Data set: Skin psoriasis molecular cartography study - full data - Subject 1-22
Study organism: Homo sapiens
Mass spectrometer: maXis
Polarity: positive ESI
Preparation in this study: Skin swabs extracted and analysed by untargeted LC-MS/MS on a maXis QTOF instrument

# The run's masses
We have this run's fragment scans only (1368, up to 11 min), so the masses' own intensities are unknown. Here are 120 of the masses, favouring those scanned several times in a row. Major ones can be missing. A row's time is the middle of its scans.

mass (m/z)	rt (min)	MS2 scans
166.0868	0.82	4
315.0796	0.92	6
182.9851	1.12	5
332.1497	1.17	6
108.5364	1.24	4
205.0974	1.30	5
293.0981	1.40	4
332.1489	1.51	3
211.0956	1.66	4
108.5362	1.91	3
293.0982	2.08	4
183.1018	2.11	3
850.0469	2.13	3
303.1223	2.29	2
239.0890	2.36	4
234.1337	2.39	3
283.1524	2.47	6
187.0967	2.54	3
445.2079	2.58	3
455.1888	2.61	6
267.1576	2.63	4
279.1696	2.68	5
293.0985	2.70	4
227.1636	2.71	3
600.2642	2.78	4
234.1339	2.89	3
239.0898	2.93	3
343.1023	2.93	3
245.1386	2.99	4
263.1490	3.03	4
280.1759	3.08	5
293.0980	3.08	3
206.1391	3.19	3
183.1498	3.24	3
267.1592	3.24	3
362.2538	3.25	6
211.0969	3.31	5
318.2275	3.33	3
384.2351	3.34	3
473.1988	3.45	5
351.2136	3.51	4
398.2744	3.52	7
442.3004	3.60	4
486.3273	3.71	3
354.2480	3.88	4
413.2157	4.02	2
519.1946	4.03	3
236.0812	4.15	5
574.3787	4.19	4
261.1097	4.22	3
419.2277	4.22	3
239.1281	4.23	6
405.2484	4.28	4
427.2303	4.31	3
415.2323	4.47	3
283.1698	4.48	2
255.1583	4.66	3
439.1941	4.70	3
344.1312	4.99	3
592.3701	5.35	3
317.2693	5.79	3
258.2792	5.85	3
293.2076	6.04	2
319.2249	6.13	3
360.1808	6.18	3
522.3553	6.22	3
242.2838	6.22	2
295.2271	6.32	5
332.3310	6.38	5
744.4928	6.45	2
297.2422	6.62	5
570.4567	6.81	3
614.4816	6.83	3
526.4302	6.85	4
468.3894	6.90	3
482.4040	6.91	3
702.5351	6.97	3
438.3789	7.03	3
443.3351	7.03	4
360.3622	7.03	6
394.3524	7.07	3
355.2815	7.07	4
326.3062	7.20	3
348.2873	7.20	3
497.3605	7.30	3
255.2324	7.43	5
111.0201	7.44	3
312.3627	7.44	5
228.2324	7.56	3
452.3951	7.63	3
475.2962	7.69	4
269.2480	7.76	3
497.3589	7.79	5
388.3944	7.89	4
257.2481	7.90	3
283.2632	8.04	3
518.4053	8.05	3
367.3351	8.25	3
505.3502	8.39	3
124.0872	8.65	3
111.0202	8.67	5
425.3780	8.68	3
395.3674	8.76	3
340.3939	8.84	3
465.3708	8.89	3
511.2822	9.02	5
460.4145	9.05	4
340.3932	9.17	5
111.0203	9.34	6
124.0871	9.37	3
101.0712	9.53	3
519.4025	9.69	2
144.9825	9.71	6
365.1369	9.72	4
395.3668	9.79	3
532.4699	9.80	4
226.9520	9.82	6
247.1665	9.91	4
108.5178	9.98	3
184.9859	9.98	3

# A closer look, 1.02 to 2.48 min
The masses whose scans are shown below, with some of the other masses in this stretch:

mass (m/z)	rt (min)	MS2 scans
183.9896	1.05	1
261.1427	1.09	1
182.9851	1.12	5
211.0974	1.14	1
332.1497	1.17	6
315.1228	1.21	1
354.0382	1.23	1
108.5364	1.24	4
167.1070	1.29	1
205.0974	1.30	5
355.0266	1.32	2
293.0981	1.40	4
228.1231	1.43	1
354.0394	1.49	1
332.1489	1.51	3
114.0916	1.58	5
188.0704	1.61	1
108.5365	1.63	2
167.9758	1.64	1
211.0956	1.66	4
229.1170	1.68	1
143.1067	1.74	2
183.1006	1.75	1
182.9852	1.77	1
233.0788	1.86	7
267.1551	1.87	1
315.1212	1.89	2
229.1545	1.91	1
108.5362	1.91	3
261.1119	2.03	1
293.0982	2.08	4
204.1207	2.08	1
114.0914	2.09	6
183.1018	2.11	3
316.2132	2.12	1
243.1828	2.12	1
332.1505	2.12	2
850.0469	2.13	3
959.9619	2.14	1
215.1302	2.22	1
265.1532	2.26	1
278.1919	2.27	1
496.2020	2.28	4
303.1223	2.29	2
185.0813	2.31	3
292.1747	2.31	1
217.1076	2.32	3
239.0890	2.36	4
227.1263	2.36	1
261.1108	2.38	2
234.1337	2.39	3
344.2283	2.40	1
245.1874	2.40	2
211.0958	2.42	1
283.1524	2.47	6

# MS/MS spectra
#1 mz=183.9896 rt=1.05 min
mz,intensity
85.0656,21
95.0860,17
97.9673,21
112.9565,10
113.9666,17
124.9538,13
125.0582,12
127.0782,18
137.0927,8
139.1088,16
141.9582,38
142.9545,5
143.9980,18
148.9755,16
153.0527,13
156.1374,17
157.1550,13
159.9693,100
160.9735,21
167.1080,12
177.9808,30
Unassigned.

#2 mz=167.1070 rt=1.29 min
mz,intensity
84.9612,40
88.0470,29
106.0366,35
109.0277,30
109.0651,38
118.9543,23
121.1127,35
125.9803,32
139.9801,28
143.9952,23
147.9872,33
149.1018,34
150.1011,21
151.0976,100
Ion formula probably C10H15O2+. A better scan would help confirm this. Much of the strong signal is not assigned to this ion.

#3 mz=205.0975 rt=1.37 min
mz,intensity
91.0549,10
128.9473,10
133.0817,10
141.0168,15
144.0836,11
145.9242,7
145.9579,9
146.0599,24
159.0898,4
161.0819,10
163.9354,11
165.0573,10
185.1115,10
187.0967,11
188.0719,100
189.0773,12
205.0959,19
C11H13N2O2+; most likely C11H12N2O2 as [M+H]+. No structure assigned. Estimated probability 0.95.
Structure candidates for C11H12N2O2 [M+H]+, most likely first: 2-(1H-indol-3-ylmethylamino)acetic acid, O=C(O)CNCc1c[nH]c2ccccc12 0.17 | Tryptophan, NC(Cc1c[nH]c2ccccc12)C(=O)O 0.10 | not listed 0.73
Peak assignments: 205.0959 C11H13N2O2+ (precursor) | 188.0719 C11H10NO2+ (NH3 lost) | 146.0599 C9H8NO+ (C2H5NO lost) | 91.0549 C7H7+ (C4H6N2O2 lost)

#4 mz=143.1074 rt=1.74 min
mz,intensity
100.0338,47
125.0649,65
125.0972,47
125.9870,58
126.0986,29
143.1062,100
Ion formula probably C8H15O2+. A better scan would help confirm this.

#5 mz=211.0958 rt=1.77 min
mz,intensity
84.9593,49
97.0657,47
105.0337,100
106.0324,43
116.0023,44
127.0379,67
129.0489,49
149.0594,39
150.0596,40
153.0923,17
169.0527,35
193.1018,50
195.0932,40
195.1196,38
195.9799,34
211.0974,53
Ion formula probably C11H15O4+. Much of the strong signal is not assigned to this ion.

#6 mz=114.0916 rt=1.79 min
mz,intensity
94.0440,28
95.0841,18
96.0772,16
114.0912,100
Ion formula probably C6H12NO+.

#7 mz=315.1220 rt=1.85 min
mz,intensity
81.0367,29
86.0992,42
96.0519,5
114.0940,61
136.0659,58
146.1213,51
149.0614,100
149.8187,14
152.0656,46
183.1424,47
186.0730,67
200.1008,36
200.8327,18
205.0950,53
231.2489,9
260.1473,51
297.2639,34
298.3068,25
Ion formula probably C18H19O5+. A better scan would help confirm this. Much of the strong signal is not assigned to this ion.

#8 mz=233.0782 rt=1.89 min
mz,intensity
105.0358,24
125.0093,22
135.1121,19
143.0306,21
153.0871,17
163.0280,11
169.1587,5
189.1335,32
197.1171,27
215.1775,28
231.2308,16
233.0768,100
Ion formula probably C11H14NaO4+. Another ion of the same compound would help confirm this.

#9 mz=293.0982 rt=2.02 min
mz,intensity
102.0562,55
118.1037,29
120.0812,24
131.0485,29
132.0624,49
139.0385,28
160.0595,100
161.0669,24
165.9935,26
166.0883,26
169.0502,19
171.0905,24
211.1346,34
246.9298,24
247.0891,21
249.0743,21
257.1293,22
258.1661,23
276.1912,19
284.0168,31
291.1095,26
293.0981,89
[M+H]+ of C10H16N2O8; best candidate, uncertain: EDTA, O=C(O)CN(CCN(CC(=O)O)CC(=O)O)CC(=O)O.

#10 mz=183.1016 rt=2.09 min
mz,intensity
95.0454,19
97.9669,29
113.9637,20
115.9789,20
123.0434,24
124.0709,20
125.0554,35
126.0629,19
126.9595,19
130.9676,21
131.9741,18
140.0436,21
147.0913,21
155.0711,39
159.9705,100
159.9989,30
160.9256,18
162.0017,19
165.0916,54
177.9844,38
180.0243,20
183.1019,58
Ion formula probably C10H15O3+. Much of the strong signal is not assigned to this ion.

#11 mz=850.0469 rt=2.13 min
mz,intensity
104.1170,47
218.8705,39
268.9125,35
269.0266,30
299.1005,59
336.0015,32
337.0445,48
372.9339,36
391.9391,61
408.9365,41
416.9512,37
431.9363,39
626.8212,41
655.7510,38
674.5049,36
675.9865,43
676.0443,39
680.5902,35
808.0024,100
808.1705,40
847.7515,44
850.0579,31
Losses from the precursor: C3H6 to 808.0024. Low-mass fragments fit 104.1170 C4H14N3+.

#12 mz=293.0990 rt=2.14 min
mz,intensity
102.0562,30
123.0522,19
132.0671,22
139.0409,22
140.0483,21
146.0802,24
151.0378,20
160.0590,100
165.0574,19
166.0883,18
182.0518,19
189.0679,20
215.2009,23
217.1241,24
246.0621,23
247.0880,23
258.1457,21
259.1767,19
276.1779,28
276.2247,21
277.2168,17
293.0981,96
[M+H]+ of C10H16N2O8; best candidate, uncertain: EDTA, O=C(O)CN(CCN(CC(=O)O)CC(=O)O)CC(=O)O.

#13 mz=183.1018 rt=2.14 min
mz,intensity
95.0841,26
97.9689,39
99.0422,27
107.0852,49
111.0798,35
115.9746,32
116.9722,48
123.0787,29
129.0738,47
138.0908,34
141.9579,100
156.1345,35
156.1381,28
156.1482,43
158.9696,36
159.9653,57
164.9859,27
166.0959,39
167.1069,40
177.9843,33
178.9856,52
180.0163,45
Ion formula probably C10H15O3+. Much of the strong signal is not assigned to this ion.

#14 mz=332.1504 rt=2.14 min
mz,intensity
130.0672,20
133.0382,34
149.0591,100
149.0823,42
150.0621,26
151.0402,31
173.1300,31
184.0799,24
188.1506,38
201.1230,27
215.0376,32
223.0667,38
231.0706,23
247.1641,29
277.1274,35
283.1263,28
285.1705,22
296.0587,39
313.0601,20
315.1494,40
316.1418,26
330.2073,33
Ion formula probably C18H22NO5+. A better scan would help confirm this. Much of the strong signal is not assigned to this ion.

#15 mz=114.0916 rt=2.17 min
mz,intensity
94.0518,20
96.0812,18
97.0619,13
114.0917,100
C6H12NO+; most likely C6H11NO as [M+H]+. No structure assigned.

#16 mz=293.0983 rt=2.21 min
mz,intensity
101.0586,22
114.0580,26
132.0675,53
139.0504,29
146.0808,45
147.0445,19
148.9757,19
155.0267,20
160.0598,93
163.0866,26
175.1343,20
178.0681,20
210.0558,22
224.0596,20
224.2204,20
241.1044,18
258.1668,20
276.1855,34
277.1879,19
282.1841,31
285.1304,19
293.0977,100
[M+H]+ of C10H16N2O8; best candidate, uncertain: EDTA, O=C(O)CN(CCN(CC(=O)O)CC(=O)O)CC(=O)O.

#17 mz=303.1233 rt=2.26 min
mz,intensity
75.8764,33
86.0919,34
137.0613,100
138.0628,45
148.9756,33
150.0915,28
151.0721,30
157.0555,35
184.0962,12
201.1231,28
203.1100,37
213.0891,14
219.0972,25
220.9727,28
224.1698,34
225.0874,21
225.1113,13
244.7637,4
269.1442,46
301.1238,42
Ion formula probably C17H19O5+. A better scan would help confirm this. Much of the strong signal is not assigned to this ion.

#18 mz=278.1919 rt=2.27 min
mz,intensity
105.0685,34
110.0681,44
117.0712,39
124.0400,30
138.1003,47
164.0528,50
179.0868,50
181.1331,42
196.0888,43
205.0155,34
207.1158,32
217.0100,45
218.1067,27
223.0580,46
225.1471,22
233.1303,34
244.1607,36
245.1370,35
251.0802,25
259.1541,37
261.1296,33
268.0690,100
Ion formula probably C20H24N+. A better scan would help confirm this. Much of the strong signal is not assigned to this ion.

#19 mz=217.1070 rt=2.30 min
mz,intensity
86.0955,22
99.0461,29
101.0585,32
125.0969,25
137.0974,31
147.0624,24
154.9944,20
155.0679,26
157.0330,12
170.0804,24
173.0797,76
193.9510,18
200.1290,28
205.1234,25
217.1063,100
Low-mass fragments fit 125.0969 C8H13O+, 86.0955 C5H12N+.

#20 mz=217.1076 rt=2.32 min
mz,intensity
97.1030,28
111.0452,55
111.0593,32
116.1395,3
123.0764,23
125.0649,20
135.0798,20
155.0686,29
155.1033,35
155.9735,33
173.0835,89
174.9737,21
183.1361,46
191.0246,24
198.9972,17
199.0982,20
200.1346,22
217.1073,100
Ion formula probably C10H17O5+. Another ion of the same compound would help confirm this. Much of the strong signal is not assigned to this ion.

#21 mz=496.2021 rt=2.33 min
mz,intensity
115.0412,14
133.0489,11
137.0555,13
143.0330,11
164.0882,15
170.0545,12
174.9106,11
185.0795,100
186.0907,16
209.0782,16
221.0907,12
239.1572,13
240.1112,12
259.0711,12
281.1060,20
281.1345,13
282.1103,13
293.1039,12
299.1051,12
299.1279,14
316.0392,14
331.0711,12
C20H34NO13+; most likely C20H30O13 as [M+NH4]+. No structure assigned. Estimated probability 0.87.
Structure candidates for C20H30O13 [M+NH4]+, most likely first: Kelampayoside A, COc1cc(OC2OC(COC3OCC(O)(CO)C3O)C(O)C(O)C2O)cc(OC)c1OC 0.10 | COc1cc(OC2OC(COC3OCC(O)C(O)C3O)C(O)C(O)C2O)cc(OC)c1OC 0.04 | not listed 0.86
Peak assignments: 299.1279 C18H19O4+ | 282.1103 C14H18O6+• | 186.0907 C12H12NO+ | 185.0795 C9H13O4+ | 143.0330 C6H7O4+ | 133.0489 C5H9O4+

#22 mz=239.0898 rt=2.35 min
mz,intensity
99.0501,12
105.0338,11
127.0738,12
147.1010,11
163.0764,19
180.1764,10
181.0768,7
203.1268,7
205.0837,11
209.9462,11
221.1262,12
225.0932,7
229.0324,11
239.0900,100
Ion formula probably C10H16NaO5+. Another ion of the same compound would help confirm this.

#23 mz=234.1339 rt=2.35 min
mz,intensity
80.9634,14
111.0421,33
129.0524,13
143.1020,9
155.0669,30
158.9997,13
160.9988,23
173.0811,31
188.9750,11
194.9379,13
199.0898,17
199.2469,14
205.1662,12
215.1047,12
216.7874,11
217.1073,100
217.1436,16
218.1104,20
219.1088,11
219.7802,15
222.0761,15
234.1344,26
The ion is C10H20NO5+. A better scan would help confirm this. Much of the strong signal is not assigned to this ion.

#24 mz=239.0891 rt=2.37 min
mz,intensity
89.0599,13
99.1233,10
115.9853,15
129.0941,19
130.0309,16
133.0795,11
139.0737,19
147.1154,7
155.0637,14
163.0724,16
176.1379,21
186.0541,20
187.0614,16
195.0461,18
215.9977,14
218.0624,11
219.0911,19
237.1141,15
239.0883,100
Ion formula probably C10H16NaO5+. Another ion of the same compound would help confirm this.

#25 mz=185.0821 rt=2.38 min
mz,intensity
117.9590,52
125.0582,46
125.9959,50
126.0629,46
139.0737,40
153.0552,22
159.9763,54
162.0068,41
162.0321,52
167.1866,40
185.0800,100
The ion is C9H13O4+. A better scan would help confirm this.

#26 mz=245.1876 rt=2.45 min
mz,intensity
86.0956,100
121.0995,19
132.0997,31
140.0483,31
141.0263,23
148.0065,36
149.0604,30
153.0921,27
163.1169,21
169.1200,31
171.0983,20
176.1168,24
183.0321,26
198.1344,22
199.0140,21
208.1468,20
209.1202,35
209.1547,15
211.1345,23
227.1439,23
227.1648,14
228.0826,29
The ion is C12H25N2O3+. A better scan would help confirm this. Much of the strong signal is not assigned to this ion.

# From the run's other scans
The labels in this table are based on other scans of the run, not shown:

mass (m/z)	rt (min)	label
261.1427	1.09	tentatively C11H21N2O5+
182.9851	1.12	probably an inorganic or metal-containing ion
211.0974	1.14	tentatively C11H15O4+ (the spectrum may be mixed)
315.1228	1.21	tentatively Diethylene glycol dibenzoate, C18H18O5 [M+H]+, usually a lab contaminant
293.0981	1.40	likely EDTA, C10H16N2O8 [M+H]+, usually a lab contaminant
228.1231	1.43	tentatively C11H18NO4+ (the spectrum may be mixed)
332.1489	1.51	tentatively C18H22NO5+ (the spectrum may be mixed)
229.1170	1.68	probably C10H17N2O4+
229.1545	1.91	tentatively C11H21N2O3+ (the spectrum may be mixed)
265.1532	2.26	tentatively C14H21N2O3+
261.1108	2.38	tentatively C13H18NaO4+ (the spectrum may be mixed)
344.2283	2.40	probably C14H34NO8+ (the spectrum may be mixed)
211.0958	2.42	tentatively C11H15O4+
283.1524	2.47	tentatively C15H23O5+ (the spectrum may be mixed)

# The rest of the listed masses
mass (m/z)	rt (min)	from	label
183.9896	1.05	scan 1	not assigned
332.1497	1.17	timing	probably [M+NH4]+ of the molecule that gives 315.1228 (tentatively Diethylene glycol dibenzoate), usually a lab contaminant
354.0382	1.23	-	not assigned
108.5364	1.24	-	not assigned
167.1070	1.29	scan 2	tentatively C10H15O2+ (the spectrum may be mixed)
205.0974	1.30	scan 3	probably C11H12N2O2 [M+H]+
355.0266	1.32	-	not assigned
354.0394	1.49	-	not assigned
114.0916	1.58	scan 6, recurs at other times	tentatively C6H12NO+ (perhaps background, or a peak's tail)
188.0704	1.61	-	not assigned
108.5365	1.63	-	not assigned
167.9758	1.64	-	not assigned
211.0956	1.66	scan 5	tentatively C11H15O4+ (the spectrum may be mixed)
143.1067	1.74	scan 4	tentatively C8H15O2+
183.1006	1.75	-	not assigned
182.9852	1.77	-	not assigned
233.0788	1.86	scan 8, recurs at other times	tentatively C11H14NaO4+ (perhaps background, or a peak's tail)
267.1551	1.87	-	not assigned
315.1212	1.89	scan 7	tentatively C18H19O5+ (the spectrum may be mixed)
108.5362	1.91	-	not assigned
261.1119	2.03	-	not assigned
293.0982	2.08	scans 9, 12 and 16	tentatively EDTA, C10H16N2O8 [M+H]+, usually a lab contaminant
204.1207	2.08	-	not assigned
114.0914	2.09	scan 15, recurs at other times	probably C6H11NO [M+H]+ (perhaps background, or a peak's tail)
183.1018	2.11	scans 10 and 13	tentatively C10H15O3+ (the spectrum may be mixed)
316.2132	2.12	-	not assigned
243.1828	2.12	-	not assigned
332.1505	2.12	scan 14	tentatively C18H22NO5+ (the spectrum may be mixed)
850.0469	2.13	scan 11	not assigned
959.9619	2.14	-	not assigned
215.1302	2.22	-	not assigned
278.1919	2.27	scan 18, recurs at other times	tentatively C20H24N+ (the spectrum may be mixed) (perhaps background, or a peak's tail)
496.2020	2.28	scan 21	probably C20H30O13 [M+NH4]+
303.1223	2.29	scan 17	tentatively C17H19O5+ (the spectrum may be mixed)
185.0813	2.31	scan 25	probably C9H13O4+
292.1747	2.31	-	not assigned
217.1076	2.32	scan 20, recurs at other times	tentatively C10H17O5+ (the spectrum may be mixed) (perhaps background, or a peak's tail)
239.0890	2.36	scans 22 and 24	tentatively C10H16NaO5+
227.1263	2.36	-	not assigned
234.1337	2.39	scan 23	probably C10H20NO5+ (the spectrum may be mixed)
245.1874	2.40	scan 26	probably C12H25N2O3+ (the spectrum may be mixed)

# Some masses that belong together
- At 1.21 min, 2 masses probably come from one molecule, tentatively Diethylene glycol dibenzoate (C18H18O5), usually a lab contaminant: 315.1228 [M+H]+ and 332.1497 [M+NH4]+.